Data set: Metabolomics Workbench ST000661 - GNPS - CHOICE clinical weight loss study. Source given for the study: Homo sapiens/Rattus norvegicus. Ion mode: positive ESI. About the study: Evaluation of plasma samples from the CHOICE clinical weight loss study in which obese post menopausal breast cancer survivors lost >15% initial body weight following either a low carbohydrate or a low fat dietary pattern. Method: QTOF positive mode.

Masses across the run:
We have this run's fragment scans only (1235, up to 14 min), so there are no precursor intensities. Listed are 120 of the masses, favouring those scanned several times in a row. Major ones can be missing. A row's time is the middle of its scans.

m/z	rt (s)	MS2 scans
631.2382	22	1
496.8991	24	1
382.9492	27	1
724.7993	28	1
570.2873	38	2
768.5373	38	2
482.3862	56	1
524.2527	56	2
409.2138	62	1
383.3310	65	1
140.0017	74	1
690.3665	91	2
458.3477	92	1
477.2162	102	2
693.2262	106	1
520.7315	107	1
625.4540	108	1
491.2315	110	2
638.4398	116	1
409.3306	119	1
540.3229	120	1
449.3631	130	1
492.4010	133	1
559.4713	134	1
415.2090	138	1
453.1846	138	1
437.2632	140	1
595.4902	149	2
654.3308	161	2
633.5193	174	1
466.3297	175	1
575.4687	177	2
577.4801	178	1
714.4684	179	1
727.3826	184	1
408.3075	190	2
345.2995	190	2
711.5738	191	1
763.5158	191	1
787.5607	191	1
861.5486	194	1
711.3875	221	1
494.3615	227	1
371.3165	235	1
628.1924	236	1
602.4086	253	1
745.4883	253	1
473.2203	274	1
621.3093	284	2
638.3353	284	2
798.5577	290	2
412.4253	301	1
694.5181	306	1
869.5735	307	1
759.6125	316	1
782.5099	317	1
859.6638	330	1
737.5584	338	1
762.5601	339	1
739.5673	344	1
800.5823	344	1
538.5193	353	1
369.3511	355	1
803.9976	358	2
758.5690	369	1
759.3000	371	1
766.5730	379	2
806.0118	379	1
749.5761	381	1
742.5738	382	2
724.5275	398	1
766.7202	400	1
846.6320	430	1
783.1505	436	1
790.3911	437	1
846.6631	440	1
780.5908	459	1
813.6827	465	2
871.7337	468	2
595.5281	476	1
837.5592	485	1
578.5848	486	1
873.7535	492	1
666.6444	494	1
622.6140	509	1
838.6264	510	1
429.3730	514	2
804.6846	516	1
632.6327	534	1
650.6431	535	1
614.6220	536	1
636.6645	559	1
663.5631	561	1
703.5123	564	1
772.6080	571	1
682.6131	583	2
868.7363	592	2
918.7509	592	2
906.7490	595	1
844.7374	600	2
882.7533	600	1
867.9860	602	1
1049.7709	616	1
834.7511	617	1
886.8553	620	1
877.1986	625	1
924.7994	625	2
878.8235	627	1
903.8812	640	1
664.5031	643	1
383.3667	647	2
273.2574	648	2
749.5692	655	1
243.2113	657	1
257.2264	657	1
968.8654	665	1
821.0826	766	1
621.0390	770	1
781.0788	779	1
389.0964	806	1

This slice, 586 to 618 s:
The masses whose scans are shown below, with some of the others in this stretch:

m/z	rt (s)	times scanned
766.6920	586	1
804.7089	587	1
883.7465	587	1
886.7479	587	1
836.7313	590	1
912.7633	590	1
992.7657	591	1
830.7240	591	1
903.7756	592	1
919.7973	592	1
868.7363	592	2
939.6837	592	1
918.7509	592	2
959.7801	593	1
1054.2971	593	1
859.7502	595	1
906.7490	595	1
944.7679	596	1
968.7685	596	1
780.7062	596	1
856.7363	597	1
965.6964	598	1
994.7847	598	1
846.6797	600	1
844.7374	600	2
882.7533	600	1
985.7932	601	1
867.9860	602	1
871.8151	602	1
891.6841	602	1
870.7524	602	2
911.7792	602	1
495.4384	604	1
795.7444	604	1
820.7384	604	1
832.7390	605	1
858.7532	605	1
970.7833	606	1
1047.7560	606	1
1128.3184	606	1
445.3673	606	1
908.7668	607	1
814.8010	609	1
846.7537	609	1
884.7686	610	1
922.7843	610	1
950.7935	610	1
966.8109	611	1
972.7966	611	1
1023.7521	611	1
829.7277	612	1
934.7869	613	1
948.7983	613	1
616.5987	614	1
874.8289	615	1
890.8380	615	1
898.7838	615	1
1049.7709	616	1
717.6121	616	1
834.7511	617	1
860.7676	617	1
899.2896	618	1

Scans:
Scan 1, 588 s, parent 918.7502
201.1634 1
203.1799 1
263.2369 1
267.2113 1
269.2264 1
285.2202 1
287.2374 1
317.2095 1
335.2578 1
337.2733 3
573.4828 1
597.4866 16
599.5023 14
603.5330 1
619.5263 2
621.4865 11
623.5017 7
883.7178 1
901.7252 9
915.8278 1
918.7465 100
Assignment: Lipid: TG 56:9 (C59H96O6, [M+NH4]+).
Peak formulas, by exact mass: 203.1799 = C15H23+; 269.2264 = C20H29+; 287.2374 = C20H31O+; 335.2578 = C21H35O3+; 337.2733 = C21H37O3+; 597.4866 = C39H65O4+; 599.5023 = C39H67O4+; 621.4865 = C41H65O4+; 623.5017 = C41H67O4+; 883.7178 = C59H95O5+ loss of H2O + NH3; 901.7252 = C59H97O6+ loss of NH3; 918.7465 = C59H100NO6+ (precursor)

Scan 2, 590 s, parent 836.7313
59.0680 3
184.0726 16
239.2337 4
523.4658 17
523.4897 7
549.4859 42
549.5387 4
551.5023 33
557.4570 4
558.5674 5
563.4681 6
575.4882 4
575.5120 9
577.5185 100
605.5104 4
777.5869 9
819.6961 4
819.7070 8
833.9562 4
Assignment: Tentative composition C51H98NO7+. (p = 0.67).
Peak formulas, by exact mass: 549.4859 = C35H65O4+; 551.5023 = C35H67O4+; 563.4681 = C35H63O5+; 575.4882 = C33H67O7+; 577.5185 = C37H69O4+; 819.7070 = C51H95O7+ loss of NH3

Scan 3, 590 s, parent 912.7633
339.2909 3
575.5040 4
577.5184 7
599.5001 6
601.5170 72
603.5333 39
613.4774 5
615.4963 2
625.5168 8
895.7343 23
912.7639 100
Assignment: Tentative composition C57H102NO7+.
Peak formulas, by exact mass: 339.2909 = C21H39O3+; 575.5040 = C37H67O4+; 577.5184 = C37H69O4+; 601.5170 = C39H69O4+; 603.5333 = C39H71O4+; 625.5168 = C41H69O4+; 912.7639 = C57H102NO7+ (precursor)

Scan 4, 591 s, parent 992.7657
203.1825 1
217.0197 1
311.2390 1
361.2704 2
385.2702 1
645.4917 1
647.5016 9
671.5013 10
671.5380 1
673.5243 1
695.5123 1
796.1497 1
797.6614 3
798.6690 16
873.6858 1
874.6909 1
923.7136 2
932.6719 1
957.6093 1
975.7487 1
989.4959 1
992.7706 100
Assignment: Lipid: TG 62:14 (C65H98O6, [M+NH4]+).
Peak formulas, by exact mass: 645.4917 = C43H65O4+; 647.5016 = C43H67O4+; 671.5013 = C45H67O4+; 671.5380 = C46H71O3+; 797.6614 = C58H85O+ loss of C7H17NO5; 798.6690 = C58H86O+•; 923.7136 = C61H95O6+ loss of C4H7N; 975.7487 = C65H99O6+ loss of NH3; 992.7706 = C65H102NO6+ (precursor)

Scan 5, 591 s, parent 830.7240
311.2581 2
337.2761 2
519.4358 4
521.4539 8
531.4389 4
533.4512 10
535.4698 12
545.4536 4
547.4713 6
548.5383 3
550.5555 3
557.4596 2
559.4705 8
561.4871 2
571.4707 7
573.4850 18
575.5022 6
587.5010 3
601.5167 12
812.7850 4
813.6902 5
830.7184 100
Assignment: Precursor ion composition C52H96NO6+; no structure assigned.
Peak formulas, by exact mass: 311.2581 = C19H35O3+; 337.2761 = C21H37O3+; 531.4389 = C34H59O4+; 547.4713 = C35H63O4+; 548.5383 = C36H70NO2+; 550.5555 = C36H72NO2+; 557.4596 = C36H61O4+; 559.4705 = C36H63O4+; 561.4871 = C36H65O4+; 571.4707 = C37H63O4+; 575.5022 = C37H67O4+; 830.7184 = C52H96NO6+ (precursor)

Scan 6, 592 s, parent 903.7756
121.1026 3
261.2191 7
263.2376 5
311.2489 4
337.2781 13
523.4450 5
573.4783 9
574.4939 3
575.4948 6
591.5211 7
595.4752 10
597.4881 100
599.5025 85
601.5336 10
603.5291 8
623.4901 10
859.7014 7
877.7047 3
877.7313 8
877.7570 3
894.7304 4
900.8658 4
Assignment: Tentative composition C60H103O5+.
Peak formulas, by exact mass: 263.2376 = C18H31O+; 595.4752 = C39H63O4+; 597.4881 = C39H65O4+; 599.5025 = C39H67O4+; 601.5336 = C43H69O+

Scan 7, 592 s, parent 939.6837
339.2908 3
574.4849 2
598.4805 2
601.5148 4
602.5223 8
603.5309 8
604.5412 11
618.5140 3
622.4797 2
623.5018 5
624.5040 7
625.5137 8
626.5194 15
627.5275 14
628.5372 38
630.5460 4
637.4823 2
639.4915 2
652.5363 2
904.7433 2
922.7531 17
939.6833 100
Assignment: Appears at about the same time as scan 1, and the two masses fit one molecule, C59H96O6, as [M+NH4]+ there and [M+K]+ here. The ion is then C59H96KO6+.
Peak formulas, by exact mass: 339.2908 = C21H39O3+; 601.5148 = C41H70K+; 602.5223 = C41H71K+•; 603.5309 = C41H72K+; 604.5412 = C39H72O4+•; 624.5040 = C43H69K+•; 625.5137 = C43H70K+; 626.5194 = C43H71K+•; 627.5275 = C43H72K+; 628.5372 = C43H73K+•; 639.4915 = C43H68KO+; 939.6833 = C59H96KO6+ (precursor)

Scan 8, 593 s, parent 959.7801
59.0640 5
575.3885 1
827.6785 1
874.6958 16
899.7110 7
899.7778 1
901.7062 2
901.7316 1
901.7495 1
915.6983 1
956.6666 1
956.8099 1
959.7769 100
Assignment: Tentative composition C61H103N2O6+. Another ion of the same compound would help confirm this. (p = 0.71).
Peak formulas, by exact mass: 874.6958 = C56H92NO6+ loss of C5H11N; 899.7110 = C59H95O6+ loss of C2H8N2; 901.7062 = C57H93N2O6+ loss of C4H10; 901.7316 = C59H97O6+ loss of C2H6N2; 959.7769 = C61H103N2O6+ (precursor)

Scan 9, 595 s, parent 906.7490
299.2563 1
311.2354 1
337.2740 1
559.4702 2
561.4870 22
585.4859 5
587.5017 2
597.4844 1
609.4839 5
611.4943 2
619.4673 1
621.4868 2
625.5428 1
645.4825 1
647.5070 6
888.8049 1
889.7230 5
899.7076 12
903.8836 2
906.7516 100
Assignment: Composition C58H100NO6+; not identified further. (p = 1.00). Likely class: Glycerolipids.
Peak formulas, by exact mass: 559.4702 = C36H63O4+; 561.4870 = C36H65O4+; 585.4859 = C38H65O4+; 587.5017 = C38H67O4+; 621.4868 = C41H65O4+; 647.5070 = C43H67O4+; 906.7516 = C58H100NO6+ (precursor)

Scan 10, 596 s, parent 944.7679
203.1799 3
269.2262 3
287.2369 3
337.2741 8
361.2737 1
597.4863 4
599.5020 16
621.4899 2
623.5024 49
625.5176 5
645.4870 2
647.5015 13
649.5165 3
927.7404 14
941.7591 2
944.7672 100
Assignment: [M+NH4]+ of TG 58:10, C61H98O6 (rule-based lipid annotation).
Peak formulas, by exact mass: 203.1799 = C15H23+; 269.2262 = C20H29+; 287.2369 = C20H31O+; 337.2741 = C21H37O3+; 597.4863 = C39H65O4+; 599.5020 = C39H67O4+; 623.5024 = C41H67O4+; 625.5176 = C41H69O4+; 647.5015 = C43H67O4+; 927.7404 = C61H99O6+ loss of NH3; 944.7672 = C61H102NO6+ (precursor)

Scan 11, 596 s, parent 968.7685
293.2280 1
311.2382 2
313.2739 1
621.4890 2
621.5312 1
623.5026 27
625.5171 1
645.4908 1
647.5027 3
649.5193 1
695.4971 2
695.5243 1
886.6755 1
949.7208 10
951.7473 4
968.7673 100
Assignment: Likely formula C63H98O6 ([M+NH4]+, ion C63H102NO6+). (p = 0.97). Likely class: Glycerolipids.
Peak formulas, by exact mass: 311.2382 = C22H31O+; 621.4890 = C41H65O4+; 623.5026 = C41H67O4+; 645.4908 = C43H65O4+; 647.5027 = C43H67O4+; 649.5193 = C43H69O4+; 695.5243 = C44H71O6+; 951.7473 = C63H99O6+ loss of NH3; 968.7673 = C63H102NO6+ (precursor)

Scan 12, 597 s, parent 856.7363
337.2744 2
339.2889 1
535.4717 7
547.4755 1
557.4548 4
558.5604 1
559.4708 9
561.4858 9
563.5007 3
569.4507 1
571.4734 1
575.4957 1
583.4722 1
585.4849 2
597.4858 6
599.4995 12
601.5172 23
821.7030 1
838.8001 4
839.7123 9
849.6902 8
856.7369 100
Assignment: Level 3: TG 51:5 | C54H94O6 | [M+NH4]+.
Peak formulas, by exact mass: 337.2744 = C21H37O3+; 339.2889 = C21H39O3+; 535.4717 = C34H63O4+; 557.4548 = C36H61O4+; 559.4708 = C36H63O4+; 561.4858 = C36H65O4+; 571.4734 = C37H63O4+; 583.4722 = C38H63O4+; 597.4858 = C39H65O4+; 601.5172 = C39H69O4+; 821.7030 = C54H93O5+ loss of H2O + NH3; 839.7123 = C54H95O6+ loss of NH3; 856.7369 = C54H98NO6+ (precursor)

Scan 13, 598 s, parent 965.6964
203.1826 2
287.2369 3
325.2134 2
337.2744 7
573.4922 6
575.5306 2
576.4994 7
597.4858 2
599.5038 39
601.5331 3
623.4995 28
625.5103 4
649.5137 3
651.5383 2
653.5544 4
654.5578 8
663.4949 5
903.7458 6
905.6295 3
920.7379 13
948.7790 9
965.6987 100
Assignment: Appears at about the same time as scan 10, and the two masses fit one molecule, C61H98O6, as [M+NH4]+ there and [M+K]+ here. That would make the ion C61H98KO6+.
Peak formulas, by exact mass: 287.2369 = C20H31O+; 325.2134 = C17H34KO3+; 337.2744 = C21H37O3+; 573.4922 = C37H65O4+; 599.5038 = C39H67O4+; 625.5103 = C43H70K+; 649.5137 = C45H70K+; 653.5544 = C43H73O4+; 654.5578 = C43H74O4+•; 965.6987 = C61H98KO6+ (precursor)

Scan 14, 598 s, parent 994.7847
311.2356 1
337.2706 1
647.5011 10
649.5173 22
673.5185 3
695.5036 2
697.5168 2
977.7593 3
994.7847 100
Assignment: triacylglycerol; TG 62:13; C65H100O6; [M+NH4]+. Sum composition; the individual chains are not resolved.
Peak formulas, by exact mass: 647.5011 = C43H67O4+; 649.5173 = C43H69O4+; 673.5185 = C45H69O4+; 695.5036 = C47H67O4+; 697.5168 = C47H69O4+; 977.7593 = C65H101O6+ loss of NH3; 994.7847 = C65H104NO6+ (precursor)

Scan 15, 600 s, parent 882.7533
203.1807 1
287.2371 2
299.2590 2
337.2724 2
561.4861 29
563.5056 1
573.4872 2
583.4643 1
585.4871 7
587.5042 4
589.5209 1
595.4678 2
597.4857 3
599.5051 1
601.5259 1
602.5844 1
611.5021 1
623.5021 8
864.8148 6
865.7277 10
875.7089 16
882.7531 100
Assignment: Level 3: TG 53:6 | C56H96O6 | [M+NH4]+.
Peak formulas, by exact mass: 203.1807 = C15H23+; 287.2371 = C20H31O+; 299.2590 = C18H35O3+; 561.4861 = C36H65O4+; 563.5056 = C36H67O4+; 573.4872 = C37H65O4+; 585.4871 = C38H65O4+; 587.5042 = C38H67O4+; 589.5209 = C38H69O4+; 597.4857 = C39H65O4+; 599.5051 = C39H67O4+; 611.5021 = C40H67O4+; 623.5021 = C41H67O4+; 865.7277 = C56H97O6+ loss of NH3; 882.7531 = C56H100NO6+ (precursor)

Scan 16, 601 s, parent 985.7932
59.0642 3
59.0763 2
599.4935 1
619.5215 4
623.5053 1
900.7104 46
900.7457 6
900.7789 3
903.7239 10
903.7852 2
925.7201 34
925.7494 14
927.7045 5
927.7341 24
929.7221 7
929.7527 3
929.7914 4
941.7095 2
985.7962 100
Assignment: Tentative composition C63H105N2O6+. Another ion of the same compound would help confirm this. (p = 0.58).
Peak formulas, by exact mass: 900.7104 = C58H94NO6+ loss of C5H11N; 900.7457 = C59H98NO5+ loss of C4H7NO; 900.7789 = C60H102NO4+ loss of C3H3NO2; 925.7201 = C60H95NO6+•; 925.7494 = C61H99NO5+•; 927.7341 = C60H97NO6+•; 985.7962 = C63H105N2O6+ (precursor)

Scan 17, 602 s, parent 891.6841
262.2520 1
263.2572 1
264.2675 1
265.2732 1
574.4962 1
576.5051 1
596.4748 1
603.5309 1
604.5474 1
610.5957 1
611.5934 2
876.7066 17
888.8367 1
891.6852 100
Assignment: Composition C55H96KO6+; not identified further. Another ion of the same compound would help confirm this.

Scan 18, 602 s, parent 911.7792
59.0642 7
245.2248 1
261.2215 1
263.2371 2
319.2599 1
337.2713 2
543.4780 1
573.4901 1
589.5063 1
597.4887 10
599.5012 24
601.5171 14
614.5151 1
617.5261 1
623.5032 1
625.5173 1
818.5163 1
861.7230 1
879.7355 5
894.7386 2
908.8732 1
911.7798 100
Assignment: Tentative composition C57H103N2O6+. Another ion of the same compound would help confirm this. (p = 0.78).
Peak formulas, by exact mass: 261.2215 = C18H29O+; 263.2371 = C18H31O+; 319.2599 = C16H35N2O4+; 337.2713 = C16H37N2O5+; 573.4901 = C37H65O4+; 599.5012 = C34H67N2O6+; 614.5151 = C39H68NO4+; 617.5261 = C38H69N2O4+; 879.7355 = C56H97NO6+•; 911.7798 = C57H103N2O6+ (precursor)

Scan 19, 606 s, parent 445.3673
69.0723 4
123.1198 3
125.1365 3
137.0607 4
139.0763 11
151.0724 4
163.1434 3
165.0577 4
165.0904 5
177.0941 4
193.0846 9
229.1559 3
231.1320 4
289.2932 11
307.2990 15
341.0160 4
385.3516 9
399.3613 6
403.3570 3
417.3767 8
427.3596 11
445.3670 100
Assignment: Composition C29H49O3+; not identified further. A better scan would help confirm this.

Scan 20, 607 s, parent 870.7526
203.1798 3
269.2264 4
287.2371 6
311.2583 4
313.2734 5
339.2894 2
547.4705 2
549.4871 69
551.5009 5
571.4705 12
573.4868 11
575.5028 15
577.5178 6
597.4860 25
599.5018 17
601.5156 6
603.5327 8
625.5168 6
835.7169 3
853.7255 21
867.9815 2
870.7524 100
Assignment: [M+NH4]+ of TG 52:5, C55H96O6 (rule-based lipid annotation).
Peak formulas, by exact mass: 203.1798 = C15H23+; 269.2264 = C20H29+; 287.2371 = C20H31O+; 311.2583 = C19H35O3+; 313.2734 = C19H37O3+; 549.4871 = C35H65O4+; 571.4705 = C37H63O4+; 573.4868 = C37H65O4+; 575.5028 = C37H67O4+; 577.5178 = C37H69O4+; 597.4860 = C39H65O4+; 599.5018 = C39H67O4+; 603.5327 = C39H71O4+; 853.7255 = C55H97O6+ loss of NH3; 870.7524 = C55H100NO6+ (precursor)

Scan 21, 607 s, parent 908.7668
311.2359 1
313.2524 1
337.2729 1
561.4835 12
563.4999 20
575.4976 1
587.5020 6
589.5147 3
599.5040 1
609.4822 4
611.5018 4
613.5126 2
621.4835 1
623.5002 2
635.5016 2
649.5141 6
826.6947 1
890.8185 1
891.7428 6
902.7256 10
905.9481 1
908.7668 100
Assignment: Level 3: TG 55:7 | C58H98O6 | [M+NH4]+.
Peak formulas, by exact mass: 311.2359 = C22H31O+; 337.2729 = C21H37O3+; 587.5020 = C38H67O4+; 611.5018 = C40H67O4+; 635.5016 = C42H67O4+; 826.6947 = C52H92NO6+ loss of C6H10; 891.7428 = C58H99O6+ loss of NH3; 908.7668 = C58H102NO6+ (precursor)

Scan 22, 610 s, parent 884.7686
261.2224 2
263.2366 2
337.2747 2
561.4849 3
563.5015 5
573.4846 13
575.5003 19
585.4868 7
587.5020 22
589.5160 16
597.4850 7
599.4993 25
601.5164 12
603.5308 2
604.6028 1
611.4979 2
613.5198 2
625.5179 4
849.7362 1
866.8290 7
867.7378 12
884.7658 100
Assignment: The ion is best explained as C56H102NO6+.
Peak formulas, by exact mass: 261.2224 = C18H29O+; 263.2366 = C18H31O+; 337.2747 = C21H37O3+; 563.5015 = C36H67O4+; 585.4868 = C38H65O4+; 587.5020 = C38H67O4+; 604.6028 = C40H78NO2+; 613.5198 = C40H69O4+; 625.5179 = C41H69O4+; 849.7362 = C56H97O5+ loss of H2O + NH3; 884.7658 = C56H102NO6+ (precursor)

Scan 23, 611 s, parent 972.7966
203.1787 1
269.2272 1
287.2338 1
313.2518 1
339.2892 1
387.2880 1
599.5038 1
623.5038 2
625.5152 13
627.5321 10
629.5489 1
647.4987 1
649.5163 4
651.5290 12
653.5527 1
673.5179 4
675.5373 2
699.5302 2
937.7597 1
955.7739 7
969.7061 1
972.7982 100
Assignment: Composition C63H104NO6+; not identified further. What was isolated is the M+2 isotope of that ion.

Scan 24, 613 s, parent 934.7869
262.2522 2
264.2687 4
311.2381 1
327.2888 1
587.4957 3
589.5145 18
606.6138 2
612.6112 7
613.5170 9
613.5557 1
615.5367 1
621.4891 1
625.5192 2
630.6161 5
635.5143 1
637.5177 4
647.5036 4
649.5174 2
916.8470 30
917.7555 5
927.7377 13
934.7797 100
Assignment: Formula only (level 4): ion C60H104NO6+; adduct uncertain.
Peak formulas, by exact mass: 262.2522 = C18H32N+; 264.2687 = C18H34N+; 311.2381 = C22H31O+; 327.2888 = C20H39O3+; 612.6112 = C42H78NO+; 613.5170 = C40H69O4+; 625.5192 = C41H69O4+; 630.6161 = C42H80NO2+; 637.5177 = C42H69O4+; 647.5036 = C43H67O4+; 649.5174 = C43H69O4+; 934.7797 = C60H104NO6+ (precursor)

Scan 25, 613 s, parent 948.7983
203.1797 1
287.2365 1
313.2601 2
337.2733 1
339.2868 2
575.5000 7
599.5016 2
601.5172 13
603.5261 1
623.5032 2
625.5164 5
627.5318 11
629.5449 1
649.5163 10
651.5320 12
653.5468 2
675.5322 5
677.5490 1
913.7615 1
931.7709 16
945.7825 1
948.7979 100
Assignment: Composition C61H106NO6+; not identified further. A better scan would help confirm this.

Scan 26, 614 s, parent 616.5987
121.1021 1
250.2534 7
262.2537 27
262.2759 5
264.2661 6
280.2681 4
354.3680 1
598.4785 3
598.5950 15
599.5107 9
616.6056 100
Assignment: Likely formula C41H79NO3 ([M+H-H2O]+, ion C41H78NO2+). (p = 0.94). Likely class: Fatty Acyls.
Peak formulas, by exact mass: 121.1021 = C9H13+; 250.2534 = C17H32N+; 262.2537 = C18H32N+; 598.5950 = C41H76NO+ loss of H2O; 616.6056 = C41H78NO2+ (precursor)

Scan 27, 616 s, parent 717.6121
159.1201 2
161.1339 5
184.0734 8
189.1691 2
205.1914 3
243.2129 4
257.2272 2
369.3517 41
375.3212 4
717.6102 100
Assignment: By mass alone: 161.1339 C12H17+. Tentative formulas, best first: C44H81N2O5+ 0.24.

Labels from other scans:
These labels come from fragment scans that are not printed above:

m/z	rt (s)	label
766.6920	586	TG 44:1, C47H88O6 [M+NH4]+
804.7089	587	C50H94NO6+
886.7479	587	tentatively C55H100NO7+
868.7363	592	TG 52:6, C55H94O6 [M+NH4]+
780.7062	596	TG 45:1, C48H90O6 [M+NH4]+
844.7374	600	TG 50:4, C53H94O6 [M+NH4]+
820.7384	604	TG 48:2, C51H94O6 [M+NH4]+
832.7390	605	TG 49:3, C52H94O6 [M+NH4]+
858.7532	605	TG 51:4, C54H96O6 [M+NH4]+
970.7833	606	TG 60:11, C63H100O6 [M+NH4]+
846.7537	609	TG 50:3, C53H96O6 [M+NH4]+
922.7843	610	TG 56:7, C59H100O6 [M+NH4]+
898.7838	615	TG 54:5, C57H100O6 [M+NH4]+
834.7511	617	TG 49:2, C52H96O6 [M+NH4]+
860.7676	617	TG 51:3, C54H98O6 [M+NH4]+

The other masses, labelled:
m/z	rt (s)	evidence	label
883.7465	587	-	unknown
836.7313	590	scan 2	tentatively C51H98NO7+
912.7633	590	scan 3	tentatively C57H102NO7+
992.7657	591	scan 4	TG 62:14, C65H98O6 [M+NH4]+
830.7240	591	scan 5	C52H96NO6+
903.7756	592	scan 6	tentatively C60H103O5+
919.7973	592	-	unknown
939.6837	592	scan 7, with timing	probably [M+K]+ of the molecule that gives 918.7509 (TG 56:9)
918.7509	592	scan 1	TG 56:9, C59H96O6 [M+NH4]+
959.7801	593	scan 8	tentatively C61H103N2O6+
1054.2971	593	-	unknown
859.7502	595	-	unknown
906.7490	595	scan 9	C58H100NO6+
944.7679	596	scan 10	TG 58:10, C61H98O6 [M+NH4]+
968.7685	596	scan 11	probably C63H98O6 [M+NH4]+
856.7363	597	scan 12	TG 51:5, C54H94O6 [M+NH4]+
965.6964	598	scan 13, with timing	probably [M+K]+ of the molecule that gives 944.7679 (TG 58:10)
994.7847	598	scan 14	TG 62:13, C65H100O6 [M+NH4]+
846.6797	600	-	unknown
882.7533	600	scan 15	TG 53:6, C56H96O6 [M+NH4]+
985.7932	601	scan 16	tentatively C63H105N2O6+
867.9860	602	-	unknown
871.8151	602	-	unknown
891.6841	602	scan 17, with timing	probably [M+K]+ of the molecule that gives 870.7524 (TG 52:5)
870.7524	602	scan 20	TG 52:5, C55H96O6 [M+NH4]+
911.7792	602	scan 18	tentatively C57H103N2O6+
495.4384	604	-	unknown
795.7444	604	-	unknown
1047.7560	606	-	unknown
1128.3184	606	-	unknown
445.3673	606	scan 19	probably C29H49O3+
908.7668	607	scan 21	TG 55:7, C58H98O6 [M+NH4]+
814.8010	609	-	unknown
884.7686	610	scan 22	C56H102NO6+
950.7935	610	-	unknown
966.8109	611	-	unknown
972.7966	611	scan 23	perhaps an isotope peak of C63H104NO6+
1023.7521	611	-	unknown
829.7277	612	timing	probably [M+H]+ of the molecule that gives 846.7537 (TG 50:3)
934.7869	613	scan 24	C60H104NO6+
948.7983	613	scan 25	probably C61H106NO6+
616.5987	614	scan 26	probably C41H79NO3 [M+H-H2O]+
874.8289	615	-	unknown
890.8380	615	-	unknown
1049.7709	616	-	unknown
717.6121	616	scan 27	unknown
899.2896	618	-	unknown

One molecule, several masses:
- At 592 s, 2 masses probably come from one molecule, TG 56:9 (C59H96O6): 918.7509 [M+NH4]+ and 939.6837 [M+K]+.
- At 596 s, 2 masses probably come from one molecule, TG 58:10 (C61H98O6): 944.7679 [M+NH4]+ and 965.6964 [M+K]+.
- At 602 s, 2 masses probably come from one molecule, TG 52:5 (C55H96O6): 870.7524 [M+NH4]+ and 891.6841 [M+K]+.
- At 609 s, 2 masses probably come from one molecule, TG 50:3 (C53H96O6): 846.7537 [M+NH4]+ and 829.7277 [M+H]+.